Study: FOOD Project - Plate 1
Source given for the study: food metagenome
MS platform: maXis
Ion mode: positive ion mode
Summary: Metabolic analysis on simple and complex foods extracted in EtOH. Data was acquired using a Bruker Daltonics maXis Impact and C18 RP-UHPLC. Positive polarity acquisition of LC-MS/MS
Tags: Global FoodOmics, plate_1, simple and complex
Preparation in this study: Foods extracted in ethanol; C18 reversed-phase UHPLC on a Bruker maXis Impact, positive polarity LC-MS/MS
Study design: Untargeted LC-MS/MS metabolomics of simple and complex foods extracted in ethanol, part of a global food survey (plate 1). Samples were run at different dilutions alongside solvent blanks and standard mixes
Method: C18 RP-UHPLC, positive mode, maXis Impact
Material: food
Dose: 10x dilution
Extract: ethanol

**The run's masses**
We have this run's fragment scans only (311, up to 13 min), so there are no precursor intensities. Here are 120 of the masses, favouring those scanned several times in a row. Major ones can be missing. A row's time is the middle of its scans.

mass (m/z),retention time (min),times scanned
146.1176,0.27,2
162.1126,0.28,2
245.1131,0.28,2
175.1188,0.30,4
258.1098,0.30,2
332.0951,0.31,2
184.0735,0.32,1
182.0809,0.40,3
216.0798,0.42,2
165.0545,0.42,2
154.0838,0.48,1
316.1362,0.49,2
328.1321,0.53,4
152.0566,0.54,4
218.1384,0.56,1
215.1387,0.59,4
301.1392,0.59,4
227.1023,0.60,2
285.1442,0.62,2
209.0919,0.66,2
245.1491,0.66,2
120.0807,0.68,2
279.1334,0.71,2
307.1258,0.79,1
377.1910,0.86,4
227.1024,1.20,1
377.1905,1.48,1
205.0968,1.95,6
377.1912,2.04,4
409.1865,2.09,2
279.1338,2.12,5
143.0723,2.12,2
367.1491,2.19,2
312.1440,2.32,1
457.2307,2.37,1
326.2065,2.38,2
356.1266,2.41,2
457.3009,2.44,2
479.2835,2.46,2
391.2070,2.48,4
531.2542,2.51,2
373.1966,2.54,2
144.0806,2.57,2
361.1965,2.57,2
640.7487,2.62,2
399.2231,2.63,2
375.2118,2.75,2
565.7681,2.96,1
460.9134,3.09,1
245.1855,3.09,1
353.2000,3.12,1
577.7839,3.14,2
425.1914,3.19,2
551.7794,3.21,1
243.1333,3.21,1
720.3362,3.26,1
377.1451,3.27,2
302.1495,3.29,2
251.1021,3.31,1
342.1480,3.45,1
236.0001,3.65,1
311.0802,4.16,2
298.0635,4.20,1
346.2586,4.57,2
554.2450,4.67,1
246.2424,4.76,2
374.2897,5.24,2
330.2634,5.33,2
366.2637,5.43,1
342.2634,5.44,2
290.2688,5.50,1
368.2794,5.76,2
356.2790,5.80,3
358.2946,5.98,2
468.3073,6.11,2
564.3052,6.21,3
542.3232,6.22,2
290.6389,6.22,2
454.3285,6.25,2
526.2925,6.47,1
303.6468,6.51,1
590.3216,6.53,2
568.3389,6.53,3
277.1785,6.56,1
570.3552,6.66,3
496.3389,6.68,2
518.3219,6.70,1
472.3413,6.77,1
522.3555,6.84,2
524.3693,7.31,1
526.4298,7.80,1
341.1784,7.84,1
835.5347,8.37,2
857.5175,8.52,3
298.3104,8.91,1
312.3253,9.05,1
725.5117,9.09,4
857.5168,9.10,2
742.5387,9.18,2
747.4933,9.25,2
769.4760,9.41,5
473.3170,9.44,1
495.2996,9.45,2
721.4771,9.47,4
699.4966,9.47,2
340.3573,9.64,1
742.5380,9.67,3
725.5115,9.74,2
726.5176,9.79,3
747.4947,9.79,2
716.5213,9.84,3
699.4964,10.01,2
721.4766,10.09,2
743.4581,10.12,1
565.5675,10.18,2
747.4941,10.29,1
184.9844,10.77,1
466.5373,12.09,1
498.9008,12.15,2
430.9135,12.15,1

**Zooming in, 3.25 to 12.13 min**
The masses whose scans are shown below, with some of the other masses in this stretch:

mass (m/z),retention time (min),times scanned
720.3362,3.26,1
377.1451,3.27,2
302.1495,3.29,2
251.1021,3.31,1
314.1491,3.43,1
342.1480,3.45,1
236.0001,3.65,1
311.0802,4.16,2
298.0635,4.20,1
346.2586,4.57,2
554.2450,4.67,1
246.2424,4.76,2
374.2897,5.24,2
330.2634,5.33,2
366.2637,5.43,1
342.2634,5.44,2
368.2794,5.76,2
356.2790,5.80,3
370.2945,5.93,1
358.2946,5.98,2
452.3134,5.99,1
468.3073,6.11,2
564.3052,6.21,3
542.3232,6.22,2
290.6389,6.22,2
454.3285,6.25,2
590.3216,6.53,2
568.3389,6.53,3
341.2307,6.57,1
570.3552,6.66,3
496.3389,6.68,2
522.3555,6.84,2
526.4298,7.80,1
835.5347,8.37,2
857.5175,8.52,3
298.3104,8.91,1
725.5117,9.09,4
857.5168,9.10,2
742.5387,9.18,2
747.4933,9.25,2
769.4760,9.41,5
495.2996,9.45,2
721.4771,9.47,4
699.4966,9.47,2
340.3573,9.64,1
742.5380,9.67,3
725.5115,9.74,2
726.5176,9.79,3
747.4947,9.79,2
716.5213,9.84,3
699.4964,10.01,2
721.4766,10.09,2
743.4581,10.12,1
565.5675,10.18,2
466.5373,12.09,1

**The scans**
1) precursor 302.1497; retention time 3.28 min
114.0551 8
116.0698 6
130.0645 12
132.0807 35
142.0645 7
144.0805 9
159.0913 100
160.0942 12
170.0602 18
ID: Tentative: trp-pro (C16H19N3O3, [M+H]+), NC(Cc1c[nH]c2ccccc12)C(=O)N1CCCC1C(=O)O, or a close isomer.
Peaks: 170.0602: C11H8NO+; 159.0913: C10H11N2+; 144.0805: C10H10N+; 132.0807: C9H10N+

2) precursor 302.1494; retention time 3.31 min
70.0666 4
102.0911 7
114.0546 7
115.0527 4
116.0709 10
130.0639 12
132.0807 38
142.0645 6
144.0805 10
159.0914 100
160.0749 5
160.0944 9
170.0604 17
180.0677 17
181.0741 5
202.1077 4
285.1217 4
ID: Likely trp-pro, NC(Cc1c[nH]c2ccccc12)C(=O)N1CCCC1C(=O)O or a close isomer (C16H19N3O3, [M+H]+). (p = 0.83). Likely class: Carboxylic acids and derivatives.
Peaks: 180.0677: C12H8N2+•; 170.0604: C11H8NO+; 160.0749: C10H10NO+; 159.0914: C10H11N2+; 144.0805: C10H10N+; 142.0645: C10H8N+; 132.0807: C9H10N+; 116.0709: C5H10NO2+; 114.0546: C5H8NO2+; 102.0911: C5H12NO+

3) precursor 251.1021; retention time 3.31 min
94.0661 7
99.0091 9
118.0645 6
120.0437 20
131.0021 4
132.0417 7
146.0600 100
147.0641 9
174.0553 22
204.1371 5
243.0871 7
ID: Likely 2-acetamido-4-(2-aminophenyl)-4-oxobutanoic acid, CC(=O)NC(CC(=O)c1ccccc1N)C(=O)O (C12H14N2O4, [M+H]+). (p = 0.83).
Peaks: 174.0553: C10H8NO2+ loss of C2H7NO2; 146.0600: C9H8NO+; 120.0437: C7H6NO+; 118.0645: C8H8N+
Structure candidates for C12H14N2O4 [M+H]+, most likely first: 0.83 2-acetamido-4-(2-aminophenyl)-4-oxobutanoic acid, CC(=O)NC(CC(=O)c1ccccc1N)C(=O)O; 0.17 something else

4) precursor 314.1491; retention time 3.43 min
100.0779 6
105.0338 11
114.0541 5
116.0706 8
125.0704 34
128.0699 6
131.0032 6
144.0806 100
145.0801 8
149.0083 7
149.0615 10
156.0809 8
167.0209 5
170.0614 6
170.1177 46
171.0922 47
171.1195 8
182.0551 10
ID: C17H20N3O3+; most likely C17H19N3O3 as [M+H]+. No structure assigned. (p = 0.90).
Peaks: 182.0551: C7H8N3O3+; 171.0922: C11H11N2+; 170.1177: C9H16NO2+; 156.0809: C11H10N+; 144.0806: C10H10N+; 128.0699: C6H10NO2+; 125.0704: C6H9N2O+; 116.0706: C5H10NO2+; 114.0541: C5H8NO2+; 105.0338: C7H5O+
Structure candidates for C17H19N3O3 [M+H]+, most likely first: 0.19 O=C(O)C1CCCN1C(=O)C1Cc2c([nH]c3ccccc23)CN1 (in silico); 0.81 something else

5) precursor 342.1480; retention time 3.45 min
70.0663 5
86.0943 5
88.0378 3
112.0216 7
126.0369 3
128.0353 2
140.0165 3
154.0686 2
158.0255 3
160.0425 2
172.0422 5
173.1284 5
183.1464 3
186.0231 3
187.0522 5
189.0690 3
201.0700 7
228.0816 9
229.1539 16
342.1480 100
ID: Small ions: 173.1284 C8H17N2O2+. Ranked ion formulas (unconfirmed): C15H24N3O4S+ 0.31. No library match.

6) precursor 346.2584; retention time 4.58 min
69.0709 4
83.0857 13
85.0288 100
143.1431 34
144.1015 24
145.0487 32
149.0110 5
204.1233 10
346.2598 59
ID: Fragments are those of a acylcarnitine. Mass fits CAR 11:0;O, C18H35NO5, as [M+H]+. Only the carbons, unsaturation and extra oxygens of the chain are known.
Peaks: 346.2598: precursor; 204.1233: C9H18NO4+; 145.0487: C6H9O4+; 144.1015: C7H14NO2+; 143.1431: C9H19O+; 85.0288: C4H5O2+; 83.0857: C6H11+

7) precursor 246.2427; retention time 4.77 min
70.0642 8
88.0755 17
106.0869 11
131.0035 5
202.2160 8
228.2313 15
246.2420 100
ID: Ion formula C14H32NO2+; adduct and structure open. (p = 1.00).
Peaks: 246.2420: precursor; 228.2313: C14H30NO+ loss of H2O; 202.2160: C12H28NO+ loss of C2H4O

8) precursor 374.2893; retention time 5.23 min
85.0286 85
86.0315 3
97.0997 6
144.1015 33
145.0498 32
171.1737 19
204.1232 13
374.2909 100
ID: acylcarnitine; CAR 13:0;O; C20H39NO5; [M+H]+. Only the carbons, unsaturation and extra oxygens of the chain are known.
Peaks: 374.2909: precursor; 204.1232: C9H18NO4+; 171.1737: C11H23O+; 145.0498: C6H9O4+; 144.1015: C7H14NO2+; 85.0286: C4H5O2+

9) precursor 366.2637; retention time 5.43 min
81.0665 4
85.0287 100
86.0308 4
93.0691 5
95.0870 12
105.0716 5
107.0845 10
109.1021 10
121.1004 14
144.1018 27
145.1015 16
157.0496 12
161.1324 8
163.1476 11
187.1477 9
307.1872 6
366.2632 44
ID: Probably CAR 14:3, C21H35NO4, as [M+H]+. (p = 0.76).
Peaks: 366.2632: precursor; 187.1477: C14H19+; 163.1476: C12H19+; 161.1324: C12H17+; 157.0496: C7H9O4+; 145.1015: C11H13+; 144.1018: C7H14NO2+; 121.1004: C9H13+; 107.0845: C8H11+; 93.0691: C7H9+; 85.0287: C4H5O2+

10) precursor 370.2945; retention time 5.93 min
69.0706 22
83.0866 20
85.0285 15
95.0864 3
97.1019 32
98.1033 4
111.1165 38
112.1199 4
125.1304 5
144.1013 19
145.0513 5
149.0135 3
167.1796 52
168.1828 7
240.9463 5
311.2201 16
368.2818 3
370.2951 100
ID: Tentatively the lipid CAR 14:1 (C21H40NO4, [M]+). A better scan would help confirm this. (p = 0.54).
Peaks: 370.2951: precursor; 167.1796: C12H23+; 144.1013: C7H14NO2+; 111.1165: C8H15+; 97.1019: C7H13+; 95.0864: C7H11+; 85.0285: C4H5O2+; 69.0706: C5H9+

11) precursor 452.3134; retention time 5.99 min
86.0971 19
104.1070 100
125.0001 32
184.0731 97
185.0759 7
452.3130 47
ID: Tentatively the lipid LPC O-14:1 (C22H46NO6P, [M+H]+). (p = 0.57).
Peaks: 452.3130: precursor; 184.0731: C5H15NO4P+; 125.0001: C2H6O4P+; 104.1070: C5H14NO+; 86.0971: C5H12N+

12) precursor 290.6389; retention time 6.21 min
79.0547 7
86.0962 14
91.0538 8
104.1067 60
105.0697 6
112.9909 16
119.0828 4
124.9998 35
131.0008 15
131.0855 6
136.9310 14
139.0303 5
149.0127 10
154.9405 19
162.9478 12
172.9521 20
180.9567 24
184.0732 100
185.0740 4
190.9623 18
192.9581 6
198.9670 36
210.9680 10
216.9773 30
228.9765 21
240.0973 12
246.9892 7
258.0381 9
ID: Small ions: 86.0962 C5H12N+, 79.0547 C6H7+. No formula scored well. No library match.

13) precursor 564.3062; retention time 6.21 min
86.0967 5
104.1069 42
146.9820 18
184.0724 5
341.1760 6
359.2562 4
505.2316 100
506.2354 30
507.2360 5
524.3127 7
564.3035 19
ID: Probably LPC 20:5, C28H48NO7P, as [M+Na]+. (p = 0.73).
Peaks: 524.3127: C28H47NO6P+ loss of HNaO; 505.2316: C25H39NaO7P+ loss of C3H9N; 359.2562: C21H36NaO3+; 146.9820: C2H5NaO4P+; 104.1069: C5H14NO+; 86.0967: C5H12N+

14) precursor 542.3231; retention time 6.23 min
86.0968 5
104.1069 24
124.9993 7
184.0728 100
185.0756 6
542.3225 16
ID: Elutes with scan 13, and the two masses fit one molecule, C28H48NO7P, as [M+Na]+ there and [M+H]+ here. LPC 20:5, C28H48NO7P, [M+H]+; lysophosphatidylcholine by its class-specific fragments.
Peaks: 542.3225: precursor; 184.0728: C5H15NO4P+; 124.9993: C2H6O4P+; 104.1069: C5H14NO+; 86.0968: C5H12N+

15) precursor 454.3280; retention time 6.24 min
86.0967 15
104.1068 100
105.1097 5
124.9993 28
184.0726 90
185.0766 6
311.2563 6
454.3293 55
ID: Probably LPC O-14:0, C22H48NO6P, as [M+H]+. (p = 0.80).
Peaks: 454.3293: precursor; 184.0726: C5H15NO4P+; 124.9993: C2H6O4P+; 104.1068: C5H14NO+; 86.0967: C5H12N+

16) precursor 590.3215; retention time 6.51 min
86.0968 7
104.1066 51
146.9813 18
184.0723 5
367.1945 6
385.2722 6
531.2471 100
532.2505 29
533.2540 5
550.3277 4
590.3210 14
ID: Tentatively the lipid LPC 22:6 (C30H50NO7P, [M+Na]+). (p = 0.62).
Peaks: 590.3210: precursor; 531.2471: C27H41NaO7P+ loss of C3H9N; 146.9813: C2H5NaO4P+; 104.1066: C5H14NO+; 86.0968: C5H12N+

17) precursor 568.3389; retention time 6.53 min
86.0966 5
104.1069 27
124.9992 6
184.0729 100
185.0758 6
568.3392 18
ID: Appears at about the same time as scan 16, and the two masses fit one molecule, C30H50NO7P, as [M+Na]+ there and [M+H]+ here. [M+H]+ of LPC 22:6, C30H50NO7P (rule-based lipid annotation).
Peaks: 568.3392: precursor; 184.0729: C5H15NO4P+; 124.9992: C2H6O4P+; 104.1069: C5H14NO+; 86.0966: C5H12N+

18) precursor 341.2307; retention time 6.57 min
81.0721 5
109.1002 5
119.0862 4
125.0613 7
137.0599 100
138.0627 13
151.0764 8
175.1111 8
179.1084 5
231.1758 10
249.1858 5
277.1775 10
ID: Small ions: 137.0599 C8H9O2+. Ranked ion formulas (unconfirmed): C19H33O5+ 0.14. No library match.

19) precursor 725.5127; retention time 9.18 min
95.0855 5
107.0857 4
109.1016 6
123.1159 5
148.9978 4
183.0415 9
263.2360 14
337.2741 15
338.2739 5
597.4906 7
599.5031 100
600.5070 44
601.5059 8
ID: C41H74O8P+; most likely C41H73O8P as [M+H]+. No structure assigned. (p = 0.98).
Peaks: 599.5031: C39H67O4+; 337.2741: C21H37O3+; 263.2360: C18H31O+; 183.0415: C5H12O5P+; 123.1159: C9H15+; 109.1016: C8H13+; 107.0857: C8H11+; 95.0855: C7H11+

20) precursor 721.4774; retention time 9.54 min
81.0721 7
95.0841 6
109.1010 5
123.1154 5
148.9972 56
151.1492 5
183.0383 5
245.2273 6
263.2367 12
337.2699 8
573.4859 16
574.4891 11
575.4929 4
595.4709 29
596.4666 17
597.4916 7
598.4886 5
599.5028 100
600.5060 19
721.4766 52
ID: Best ion formula, uncertain: C39H71NaO8P+.

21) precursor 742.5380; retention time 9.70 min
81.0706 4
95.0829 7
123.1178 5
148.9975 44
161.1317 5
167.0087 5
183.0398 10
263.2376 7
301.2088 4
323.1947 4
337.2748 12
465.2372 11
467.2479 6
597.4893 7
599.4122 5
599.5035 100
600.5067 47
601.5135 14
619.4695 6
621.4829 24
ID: Tentatively CCCCCC=CCC=CCCCCCCCC(=O)OCC(COP(=O)(O)OCC)OC(=O)CCCCCCCC=CCC=CCCCCC or a related isomer (C41H73O8P, [M+NH4]+). (p = 0.62).
Peaks: 621.4829: C34H70O7P+; 619.4695: C34H68O7P+; 599.5035: C39H67O4+; 263.2376: C18H31O+; 161.1317: C12H17+; 81.0706: C6H9+

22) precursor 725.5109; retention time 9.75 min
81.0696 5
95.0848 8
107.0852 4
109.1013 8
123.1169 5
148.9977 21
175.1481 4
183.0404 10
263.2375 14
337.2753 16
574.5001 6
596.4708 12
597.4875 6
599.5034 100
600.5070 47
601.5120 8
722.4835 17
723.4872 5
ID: Appears at about the same time as scan 21, and the two masses fit one molecule, C41H73O8P, as [M+NH4]+ there and [M+H]+ here. The ion is then C41H74O8P+.
Peaks: 599.5034: C39H67O4+; 597.4875: C39H65O4+; 263.2375: C18H31O+; 175.1481: C13H19+; 123.1169: C9H15+; 109.1013: C8H13+; 107.0852: C8H11+; 95.0848: C7H11+; 81.0696: C6H9+

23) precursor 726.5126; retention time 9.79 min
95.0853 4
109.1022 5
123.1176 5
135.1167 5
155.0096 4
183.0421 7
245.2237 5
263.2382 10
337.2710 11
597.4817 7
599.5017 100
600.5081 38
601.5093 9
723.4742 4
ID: Tentatively CCC=CCC=CCC=CCCCCCC(=O)OC(COC(=O)CCCCCCCCCC=CCCCCCCCC)COP(=O)(O)OCC or a related isomer (C41H73O8P, [M+H]+). The selected precursor is its M+1 isotope peak. (p = 0.51)

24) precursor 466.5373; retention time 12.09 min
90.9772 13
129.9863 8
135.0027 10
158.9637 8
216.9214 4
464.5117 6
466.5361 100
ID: Likely inorganic or metal-containing ion. (p = 0.80)

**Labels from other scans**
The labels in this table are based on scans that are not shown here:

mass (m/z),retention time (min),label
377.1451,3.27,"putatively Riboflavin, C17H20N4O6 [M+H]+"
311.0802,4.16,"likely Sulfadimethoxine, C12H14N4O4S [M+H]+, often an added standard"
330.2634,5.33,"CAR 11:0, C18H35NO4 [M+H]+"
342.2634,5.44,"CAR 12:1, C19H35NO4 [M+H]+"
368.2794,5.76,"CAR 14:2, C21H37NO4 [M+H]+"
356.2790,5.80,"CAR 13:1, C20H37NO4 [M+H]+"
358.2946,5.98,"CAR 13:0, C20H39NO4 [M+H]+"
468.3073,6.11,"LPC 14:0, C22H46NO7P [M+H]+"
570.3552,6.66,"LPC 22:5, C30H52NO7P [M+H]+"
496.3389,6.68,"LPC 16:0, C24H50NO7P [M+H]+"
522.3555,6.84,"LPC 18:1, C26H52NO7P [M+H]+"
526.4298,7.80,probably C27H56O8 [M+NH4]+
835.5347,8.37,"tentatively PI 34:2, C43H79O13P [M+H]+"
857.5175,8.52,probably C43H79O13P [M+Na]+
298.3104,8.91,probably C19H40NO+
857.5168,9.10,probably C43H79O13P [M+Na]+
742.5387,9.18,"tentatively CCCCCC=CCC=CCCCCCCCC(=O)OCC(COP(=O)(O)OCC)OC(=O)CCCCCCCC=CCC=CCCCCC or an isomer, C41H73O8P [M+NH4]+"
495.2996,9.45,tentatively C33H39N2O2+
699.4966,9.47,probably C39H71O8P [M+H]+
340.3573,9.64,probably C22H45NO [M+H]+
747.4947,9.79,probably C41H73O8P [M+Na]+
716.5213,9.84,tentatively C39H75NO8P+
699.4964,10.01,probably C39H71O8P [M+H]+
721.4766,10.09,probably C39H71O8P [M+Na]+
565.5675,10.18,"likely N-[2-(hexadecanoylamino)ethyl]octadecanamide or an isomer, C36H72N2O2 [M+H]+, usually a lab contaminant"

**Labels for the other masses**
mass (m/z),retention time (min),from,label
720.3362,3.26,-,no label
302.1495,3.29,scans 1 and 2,"likely trp-pro or an isomer, C16H19N3O3 [M+H]+"
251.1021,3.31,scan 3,"likely 2-acetamido-4-(2-aminophenyl)-4-oxobutanoic acid, C12H14N2O4 [M+H]+"
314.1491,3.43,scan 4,probably C17H19N3O3 [M+H]+
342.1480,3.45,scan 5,no label
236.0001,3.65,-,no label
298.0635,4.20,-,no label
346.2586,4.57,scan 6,"CAR 11:0;O, C18H35NO5 [M+H]+"
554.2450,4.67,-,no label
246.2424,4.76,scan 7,C14H32NO2+
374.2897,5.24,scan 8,"CAR 13:0;O, C20H39NO5 [M+H]+"
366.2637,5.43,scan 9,"likely CAR 14:3, C21H35NO4 [M+H]+"
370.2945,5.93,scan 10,"tentatively CAR 14:1, C21H40NO4 [M]+"
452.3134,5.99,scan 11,"tentatively LPC O-14:1, C22H46NO6P [M+H]+"
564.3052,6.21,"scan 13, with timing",probably [M+Na]+ of the molecule that gives 542.3232 (LPC 20:5)
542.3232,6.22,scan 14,"LPC 20:5, C28H48NO7P [M+H]+"
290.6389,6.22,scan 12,no label
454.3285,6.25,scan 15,"likely LPC O-14:0, C22H48NO6P [M+H]+"
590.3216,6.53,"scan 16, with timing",probably [M+Na]+ of the molecule that gives 568.3389 (LPC 22:6)
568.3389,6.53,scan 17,"LPC 22:6, C30H50NO7P [M+H]+"
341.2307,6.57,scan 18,no label
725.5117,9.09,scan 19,probably C41H73O8P [M+H]+
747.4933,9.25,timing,probably [M+Na]+ of the molecule that gives 742.5387 (C41H73O8P)
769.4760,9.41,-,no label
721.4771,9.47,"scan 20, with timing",probably [M+Na]+ of the molecule that gives 699.4966 (C39H71O8P)
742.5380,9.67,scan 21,"tentatively CCCCCC=CCC=CCCCCCCCC(=O)OCC(COP(=O)(O)OCC)OC(=O)CCCCCCCC=CCC=CCCCCC or an isomer, C41H73O8P [M+NH4]+"
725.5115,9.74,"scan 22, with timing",probably [M+H]+ of the molecule that gives 742.5380 (C41H73O8P)
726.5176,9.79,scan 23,perhaps an isotope peak of C41H74O8P+
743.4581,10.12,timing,probably [M+2Na-H]+ of the molecule that gives 721.4766 (C39H71O8P)
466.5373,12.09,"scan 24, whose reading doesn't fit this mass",no label

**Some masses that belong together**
- At 6.22 min, 2 masses probably come from one molecule, LPC 20:5 (C28H48NO7P): 542.3232 [M+H]+ and 564.3052 [M+Na]+.
- At 6.53 min, 2 masses probably come from one molecule, LPC 22:6 (C30H50NO7P): 568.3389 [M+H]+ and 590.3216 [M+Na]+.
- At 9.18 min, 2 masses probably come from one molecule, tentatively CCCCCC=CCC=CCCCCCCCC(=O)OCC(COP(=O)(O)OCC)OC(=O)CCCCCCCC=CCC=CCCCCC or an isomer (C41H73O8P): 742.5387 [M+NH4]+ and 747.4933 [M+Na]+.
- At 9.47 min, 2 masses probably come from one molecule, C39H71O8P: 699.4966 [M+H]+ and 721.4771 [M+Na]+.
- At 9.67 min, 2 masses probably come from one molecule, tentatively CCCCCC=CCC=CCCCCCCCC(=O)OCC(COP(=O)(O)OCC)OC(=O)CCCCCCCC=CCC=CCCCCC or an isomer (C41H73O8P): 742.5380 [M+NH4]+ and 725.5115 [M+H]+.
- At 10.09 min, 2 masses probably come from one molecule, C39H71O8P: 721.4766 [M+Na]+ and 743.4581 [M+2Na-H]+.